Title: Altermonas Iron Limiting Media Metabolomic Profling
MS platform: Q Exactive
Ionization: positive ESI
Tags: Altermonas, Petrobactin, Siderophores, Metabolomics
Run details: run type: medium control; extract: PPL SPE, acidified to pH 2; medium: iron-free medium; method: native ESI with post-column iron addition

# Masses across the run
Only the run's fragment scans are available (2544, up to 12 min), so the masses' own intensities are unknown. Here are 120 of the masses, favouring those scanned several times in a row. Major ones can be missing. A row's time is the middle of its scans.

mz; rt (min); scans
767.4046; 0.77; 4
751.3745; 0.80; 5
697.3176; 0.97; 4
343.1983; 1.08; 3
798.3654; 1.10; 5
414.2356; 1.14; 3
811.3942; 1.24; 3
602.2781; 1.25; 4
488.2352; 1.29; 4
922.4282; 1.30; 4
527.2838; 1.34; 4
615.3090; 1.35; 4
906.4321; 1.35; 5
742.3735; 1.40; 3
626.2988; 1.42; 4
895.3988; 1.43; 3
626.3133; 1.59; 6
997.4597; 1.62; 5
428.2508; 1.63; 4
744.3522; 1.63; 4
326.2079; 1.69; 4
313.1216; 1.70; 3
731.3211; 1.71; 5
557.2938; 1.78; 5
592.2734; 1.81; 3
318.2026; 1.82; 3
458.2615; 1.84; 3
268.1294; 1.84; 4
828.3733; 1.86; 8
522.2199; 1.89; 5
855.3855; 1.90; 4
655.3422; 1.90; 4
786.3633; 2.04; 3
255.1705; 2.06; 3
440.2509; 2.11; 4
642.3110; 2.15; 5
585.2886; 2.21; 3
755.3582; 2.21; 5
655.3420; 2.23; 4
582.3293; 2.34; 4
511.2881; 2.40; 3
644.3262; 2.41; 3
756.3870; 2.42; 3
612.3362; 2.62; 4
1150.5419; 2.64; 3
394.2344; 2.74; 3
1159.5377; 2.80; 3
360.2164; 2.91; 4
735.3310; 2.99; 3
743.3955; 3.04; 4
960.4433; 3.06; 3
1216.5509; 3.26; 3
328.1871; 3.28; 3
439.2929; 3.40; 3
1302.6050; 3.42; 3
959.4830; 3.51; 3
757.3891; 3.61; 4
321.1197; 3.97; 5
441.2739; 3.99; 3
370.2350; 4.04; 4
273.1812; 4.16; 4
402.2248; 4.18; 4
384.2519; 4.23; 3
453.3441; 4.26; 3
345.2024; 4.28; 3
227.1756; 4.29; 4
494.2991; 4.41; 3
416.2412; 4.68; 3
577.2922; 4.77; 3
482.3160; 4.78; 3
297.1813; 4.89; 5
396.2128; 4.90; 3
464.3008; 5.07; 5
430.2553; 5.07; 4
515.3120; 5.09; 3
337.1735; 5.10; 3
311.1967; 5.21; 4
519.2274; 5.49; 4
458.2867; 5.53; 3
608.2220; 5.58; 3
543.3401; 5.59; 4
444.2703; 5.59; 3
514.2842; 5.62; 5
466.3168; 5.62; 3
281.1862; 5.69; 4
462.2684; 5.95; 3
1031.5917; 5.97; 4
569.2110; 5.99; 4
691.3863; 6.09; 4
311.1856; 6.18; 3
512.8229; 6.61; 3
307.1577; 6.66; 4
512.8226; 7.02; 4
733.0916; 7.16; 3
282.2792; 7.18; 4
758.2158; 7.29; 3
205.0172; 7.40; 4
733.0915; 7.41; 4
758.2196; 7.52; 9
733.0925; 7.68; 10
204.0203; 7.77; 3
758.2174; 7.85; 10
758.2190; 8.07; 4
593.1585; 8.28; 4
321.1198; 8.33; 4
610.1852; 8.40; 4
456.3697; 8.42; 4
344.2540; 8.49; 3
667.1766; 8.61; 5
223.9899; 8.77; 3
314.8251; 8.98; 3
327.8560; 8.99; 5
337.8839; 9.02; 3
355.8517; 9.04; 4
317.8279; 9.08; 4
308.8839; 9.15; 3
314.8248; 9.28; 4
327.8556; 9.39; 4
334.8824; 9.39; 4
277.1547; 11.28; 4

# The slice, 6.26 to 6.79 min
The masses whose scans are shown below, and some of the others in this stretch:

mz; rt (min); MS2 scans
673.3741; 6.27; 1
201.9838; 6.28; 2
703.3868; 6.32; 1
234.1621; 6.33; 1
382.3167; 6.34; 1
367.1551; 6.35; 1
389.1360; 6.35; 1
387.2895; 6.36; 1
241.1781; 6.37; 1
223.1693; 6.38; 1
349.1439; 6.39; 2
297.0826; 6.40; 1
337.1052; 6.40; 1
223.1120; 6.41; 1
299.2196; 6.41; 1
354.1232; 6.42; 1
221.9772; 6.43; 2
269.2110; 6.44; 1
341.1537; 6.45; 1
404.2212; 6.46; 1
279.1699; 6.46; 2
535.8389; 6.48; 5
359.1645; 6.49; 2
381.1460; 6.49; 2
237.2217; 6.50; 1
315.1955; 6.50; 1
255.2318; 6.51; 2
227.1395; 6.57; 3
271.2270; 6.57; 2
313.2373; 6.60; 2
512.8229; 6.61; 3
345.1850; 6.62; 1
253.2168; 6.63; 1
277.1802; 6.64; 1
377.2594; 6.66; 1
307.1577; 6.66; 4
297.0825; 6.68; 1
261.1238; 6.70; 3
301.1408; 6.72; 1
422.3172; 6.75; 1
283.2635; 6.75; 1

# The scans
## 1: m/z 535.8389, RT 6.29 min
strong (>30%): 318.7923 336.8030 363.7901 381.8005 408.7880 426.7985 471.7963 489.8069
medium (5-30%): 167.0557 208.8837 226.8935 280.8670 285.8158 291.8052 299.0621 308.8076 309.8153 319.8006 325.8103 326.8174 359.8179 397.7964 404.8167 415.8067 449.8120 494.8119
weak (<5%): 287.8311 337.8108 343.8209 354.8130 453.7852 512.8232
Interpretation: Likely inorganic or metal-containing ion.

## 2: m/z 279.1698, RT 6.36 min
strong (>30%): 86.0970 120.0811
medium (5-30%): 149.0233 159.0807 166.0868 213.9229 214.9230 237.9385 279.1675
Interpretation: Assigned ions: 120.0811 C8H10N+, 86.0970 C5H12N+. Ion C15H23N2O3+, likely [M+H]+ of C15H22N2O3; structure open.

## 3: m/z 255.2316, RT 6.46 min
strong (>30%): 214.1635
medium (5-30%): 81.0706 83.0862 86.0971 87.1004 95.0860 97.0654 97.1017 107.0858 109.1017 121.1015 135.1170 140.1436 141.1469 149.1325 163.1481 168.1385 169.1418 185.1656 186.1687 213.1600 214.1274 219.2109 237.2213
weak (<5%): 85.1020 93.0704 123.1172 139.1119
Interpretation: Neutral losses: 2 H2O to 219.2109. Fragments with one fitting formula: 109.1017 C8H13+, 97.1017 C7H13+, 95.0860 C7H11+, 83.0862 C6H11+, 81.0706 C6H9+.

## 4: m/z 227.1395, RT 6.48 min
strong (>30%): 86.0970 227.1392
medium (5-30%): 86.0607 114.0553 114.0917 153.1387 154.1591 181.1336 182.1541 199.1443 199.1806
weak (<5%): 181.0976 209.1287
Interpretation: Peaks explained: 181.1336 C10H17N2O+, 86.0970 C5H12N+, 86.0607 C4H8NO+. The ion is C11H19N2O3+. Likely class: Carboxylic acids and derivatives.

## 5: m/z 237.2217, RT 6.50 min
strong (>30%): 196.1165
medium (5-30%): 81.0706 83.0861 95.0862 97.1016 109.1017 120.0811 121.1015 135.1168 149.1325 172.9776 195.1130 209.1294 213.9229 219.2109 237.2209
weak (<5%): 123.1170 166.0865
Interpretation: Neutral losses: H2O to 219.2109. The ion is C16H29O+. Some main peaks are unassigned, so the spectrum may be mixed.

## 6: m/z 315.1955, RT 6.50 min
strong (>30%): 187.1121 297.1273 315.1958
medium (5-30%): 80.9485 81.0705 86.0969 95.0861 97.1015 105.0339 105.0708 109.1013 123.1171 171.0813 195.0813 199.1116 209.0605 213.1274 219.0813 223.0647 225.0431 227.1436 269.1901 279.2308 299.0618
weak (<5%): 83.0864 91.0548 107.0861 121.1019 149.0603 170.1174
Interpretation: Neutral losses: CH2O2 to 269.1901. Fragment formulas: 269.1901 C19H25O+, 213.1274 C15H17O+, 187.1121 C13H15O+, 105.0339 C7H5O+, 95.0861 C7H11+, 81.0705 C6H9+. Tentatively CC(C)c1ccc2c(c1)C(=O)CC1C(C)(C(=O)O)CCCC21C or a related isomer (C20H26O3, [M+H]+). Likely class: Prenol lipids.
Chance of each structure for C20H26O3 [M+H]+:
- CC(C)c1ccc2c(c1)C(=O)CC1C(C)(C(=O)O)CCCC21C: 45%
- none of these: 55%

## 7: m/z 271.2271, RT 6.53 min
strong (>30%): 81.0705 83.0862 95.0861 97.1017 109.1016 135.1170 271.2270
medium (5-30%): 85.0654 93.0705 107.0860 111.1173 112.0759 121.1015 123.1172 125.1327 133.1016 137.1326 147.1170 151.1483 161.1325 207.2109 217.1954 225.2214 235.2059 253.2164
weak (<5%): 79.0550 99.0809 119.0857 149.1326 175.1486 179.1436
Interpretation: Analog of 12-Hydroxy lauric acid (O=C(O)CCCCCCCCCCCO); mass difference +54.0470, +C4H6. (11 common, 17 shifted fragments) Likely C16H30O3, observed as [M+H]+. The formula is firmer than the structure.

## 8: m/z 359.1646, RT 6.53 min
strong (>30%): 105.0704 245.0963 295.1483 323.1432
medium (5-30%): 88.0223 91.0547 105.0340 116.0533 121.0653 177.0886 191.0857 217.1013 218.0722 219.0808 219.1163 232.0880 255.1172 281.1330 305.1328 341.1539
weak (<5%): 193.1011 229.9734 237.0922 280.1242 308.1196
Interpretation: Ion C24H23O3+, likely [M+H]+ of C24H22O3; structure open.

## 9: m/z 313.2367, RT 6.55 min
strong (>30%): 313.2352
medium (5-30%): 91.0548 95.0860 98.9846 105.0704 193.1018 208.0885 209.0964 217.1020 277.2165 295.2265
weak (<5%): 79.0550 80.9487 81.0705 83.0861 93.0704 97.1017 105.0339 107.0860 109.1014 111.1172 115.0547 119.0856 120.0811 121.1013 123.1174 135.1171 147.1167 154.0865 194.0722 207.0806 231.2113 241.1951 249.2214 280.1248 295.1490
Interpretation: Neutral losses: H2O to 295.2265, 2 H2O to 277.2165, CH2O2 + H2O to 249.2214. Fragments with one fitting formula: 105.0704 C8H9+, 95.0860 C7H11+, 91.0548 C7H7+, 83.0861 C6H11+, 81.0705 C6H9+.

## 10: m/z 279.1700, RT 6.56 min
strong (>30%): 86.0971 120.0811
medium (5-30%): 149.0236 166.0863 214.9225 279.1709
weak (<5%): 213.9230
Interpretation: Ion C15H23N2O3+, likely [M+H]+ of C15H22N2O3; structure open.
Chance of each structure for C15H22N2O3 [M+H]+:
- H-Leu-Phe-OH, CC(C)CC(N)C(=O)NC(Cc1ccccc1)C(=O)O: 12%
- H-Phe-Leu-OH, CC(C)CC(NC(=O)C(N)Cc1ccccc1)C(=O)O: 6%
- H-Ile-Phe, CCC(C)C(N)C(=O)NC(Cc1ccccc1)C(=O)O: 5%
- Phenylalanylisoleucine, CCC(C)C(NC(=O)C(N)Cc1ccccc1)C(=O)O: 3%
- none of these: 74%

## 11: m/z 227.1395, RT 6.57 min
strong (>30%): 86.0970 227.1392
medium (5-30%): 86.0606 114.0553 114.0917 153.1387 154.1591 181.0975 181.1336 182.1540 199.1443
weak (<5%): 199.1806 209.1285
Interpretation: Ion C11H19N2O3+, likely [M+H]+ of C11H18N2O3; structure open. Likely class: Carboxylic acids and derivatives.
Chance of each structure for C11H18N2O3 [M+H]+:
- CC(C)CC1NC(=O)C2C(O)CCN2C1=O: 27%
- cyclo(L-Leu-L-4-Hyp), CC(C)CC1NC(=O)C2CC(O)CN2C1=O: 12%
- cyclo(2-Hydroxy-Pro-Leu), CC(C)CC1NC(=O)C2(O)CCCN2C1=O: 9%
- CCC(C)C1NC(=O)C2C(O)CCN2C1=O: 6%
- CC(C)CC1N=C(O)C2CCC(O)N2C1=O: 6%
- none of these: 40%

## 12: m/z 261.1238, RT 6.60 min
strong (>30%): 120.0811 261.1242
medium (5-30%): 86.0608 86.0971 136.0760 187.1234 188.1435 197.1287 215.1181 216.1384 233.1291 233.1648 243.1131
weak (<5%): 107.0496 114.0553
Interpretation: Ion C14H17N2O3+, likely [M+H]+ of C14H16N2O3; structure open.
Chance of each structure for C14H16N2O3 [M+H]+:
- cyclo(Phe-4-Hyp), O=C1C(Cc2ccccc2)N=C(O)C2CC(O)CN12: 26%
- cyclo(-L-Phe-D-6-Hyp), O=C1C(Cc2ccccc2)N=C(O)C2(O)CCCN12: 10%
- 3S-hydroxylcyclo(S-Pro-S-Phe), O=C1NC(Cc2ccccc2)C(=O)N2C(O)CCC12: 4%
- none of these: 60%

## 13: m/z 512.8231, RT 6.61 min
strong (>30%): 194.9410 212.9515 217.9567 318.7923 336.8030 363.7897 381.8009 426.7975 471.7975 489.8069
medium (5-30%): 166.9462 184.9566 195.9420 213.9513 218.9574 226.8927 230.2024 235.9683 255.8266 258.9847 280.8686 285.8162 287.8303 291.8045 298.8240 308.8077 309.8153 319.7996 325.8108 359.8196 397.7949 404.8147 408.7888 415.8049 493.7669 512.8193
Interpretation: Likely inorganic or metal-containing ion.

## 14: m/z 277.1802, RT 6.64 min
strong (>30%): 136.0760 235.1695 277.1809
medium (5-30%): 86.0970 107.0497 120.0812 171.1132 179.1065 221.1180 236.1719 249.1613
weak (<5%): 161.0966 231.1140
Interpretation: Neutral losses: C2H2O to 235.1695. Fragments with one fitting formula: 107.0497 C7H7O+, 86.0970 C5H12N+.

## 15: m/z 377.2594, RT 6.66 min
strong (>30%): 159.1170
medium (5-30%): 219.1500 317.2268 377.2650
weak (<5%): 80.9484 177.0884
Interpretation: Best ion formula, uncertain: C25H33N2O+.
Chance of each structure for C25H32N2O [M+H]+:
- 1,3-bis[2-(3-prop-1-en-2-ylphenyl)propan-2-yl]urea, C=C(C)c1cccc(C(C)(C)NC(=O)NC(C)(C)c2cccc(C(=C)C)c2)c1: 39%
- none of these: 61%

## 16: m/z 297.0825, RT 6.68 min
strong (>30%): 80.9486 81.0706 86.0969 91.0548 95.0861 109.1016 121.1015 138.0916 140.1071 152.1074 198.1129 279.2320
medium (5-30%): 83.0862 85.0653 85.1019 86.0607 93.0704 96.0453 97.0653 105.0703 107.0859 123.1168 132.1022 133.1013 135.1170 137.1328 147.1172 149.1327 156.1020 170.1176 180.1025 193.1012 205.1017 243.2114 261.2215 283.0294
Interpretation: Fragments with one fitting formula: 95.0861 C7H11+, 93.0704 C7H9+, 91.0548 C7H7+, 86.0969 C5H12N+, 81.0706 C6H9+.

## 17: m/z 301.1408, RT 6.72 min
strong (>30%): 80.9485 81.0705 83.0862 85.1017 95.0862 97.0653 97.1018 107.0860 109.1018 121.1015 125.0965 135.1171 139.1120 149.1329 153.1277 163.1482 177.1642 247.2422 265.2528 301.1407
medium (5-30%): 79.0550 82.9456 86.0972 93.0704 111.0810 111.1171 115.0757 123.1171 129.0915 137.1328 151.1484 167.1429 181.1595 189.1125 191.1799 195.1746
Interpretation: Fragments with one fitting formula: 149.1329 C11H17+, 135.1171 C10H15+, 121.1015 C9H13+, 95.0862 C7H11+, 83.0862 C6H11+.

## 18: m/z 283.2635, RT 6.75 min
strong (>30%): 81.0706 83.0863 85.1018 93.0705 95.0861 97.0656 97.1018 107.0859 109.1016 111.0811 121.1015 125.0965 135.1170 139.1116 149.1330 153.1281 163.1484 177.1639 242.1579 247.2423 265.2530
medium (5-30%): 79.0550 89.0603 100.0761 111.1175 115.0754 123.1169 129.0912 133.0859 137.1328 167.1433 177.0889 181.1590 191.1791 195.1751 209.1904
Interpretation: Neutral losses: H2O to 265.2530, 2 H2O to 247.2423. Fragments with one fitting formula: 97.1018 C7H13+, 95.0861 C7H11+, 85.1018 C6H13+, 83.0863 C6H11+, 81.0706 C6H9+.

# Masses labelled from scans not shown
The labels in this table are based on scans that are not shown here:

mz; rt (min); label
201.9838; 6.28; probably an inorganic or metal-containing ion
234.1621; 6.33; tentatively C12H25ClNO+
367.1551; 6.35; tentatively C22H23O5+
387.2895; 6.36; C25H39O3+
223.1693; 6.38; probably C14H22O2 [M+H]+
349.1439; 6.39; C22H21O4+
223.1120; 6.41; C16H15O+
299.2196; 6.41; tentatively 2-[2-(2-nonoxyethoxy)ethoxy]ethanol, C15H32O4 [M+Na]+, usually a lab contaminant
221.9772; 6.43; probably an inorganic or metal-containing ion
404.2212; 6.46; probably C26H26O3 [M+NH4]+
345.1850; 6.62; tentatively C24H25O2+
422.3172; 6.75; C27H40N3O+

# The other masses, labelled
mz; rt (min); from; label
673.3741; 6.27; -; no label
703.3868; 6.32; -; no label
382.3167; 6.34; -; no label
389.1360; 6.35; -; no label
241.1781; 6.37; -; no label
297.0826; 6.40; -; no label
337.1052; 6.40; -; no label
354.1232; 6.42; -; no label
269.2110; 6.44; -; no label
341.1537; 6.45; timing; probably [M+H-H2O]+ of the molecule that gives 359.1645 (C24H22O3)
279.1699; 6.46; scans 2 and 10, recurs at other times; probably C15H22N2O3 [M+H]+ (perhaps background, or a peak's tail)
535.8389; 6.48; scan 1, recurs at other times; probably an inorganic or metal-containing ion (perhaps background, or a peak's tail)
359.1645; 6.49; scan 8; probably C24H22O3 [M+H]+
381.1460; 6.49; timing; probably [M+Na]+ of the molecule that gives 359.1645 (C24H22O3)
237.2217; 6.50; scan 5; probably C16H29O+ (the spectrum may be mixed)
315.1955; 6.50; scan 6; tentatively CC(C)c1ccc2c(c1)C(=O)CC1C(C)(C(=O)O)CCCC21C or an isomer, C20H26O3 [M+H]+
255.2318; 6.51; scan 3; no label
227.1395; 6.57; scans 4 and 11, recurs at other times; probably C11H18N2O3 [M+H]+ (perhaps background, or a peak's tail)
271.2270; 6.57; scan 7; probably C16H30O3 [M+H]+
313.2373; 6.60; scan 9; no label
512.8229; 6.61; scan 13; probably an inorganic or metal-containing ion
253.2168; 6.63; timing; probably [M+H-H2O]+ of the molecule that gives 271.2270 (C16H30O3)
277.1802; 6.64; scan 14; no label
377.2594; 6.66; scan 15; tentatively C25H33N2O+
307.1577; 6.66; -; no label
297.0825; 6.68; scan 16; no label
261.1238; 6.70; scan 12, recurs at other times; probably C14H16N2O3 [M+H]+ (perhaps background, or a peak's tail)
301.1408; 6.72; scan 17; no label
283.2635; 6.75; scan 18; no label

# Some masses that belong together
- At 6.49 min, 3 masses probably come from one molecule, C24H22O3: 359.1645 [M+H]+, 381.1460 [M+Na]+ and 341.1537 [M+H-H2O]+.
- At 6.57 min, 2 masses probably come from one molecule, C16H30O3: 271.2270 [M+H]+ and 253.2168 [M+H-H2O]+.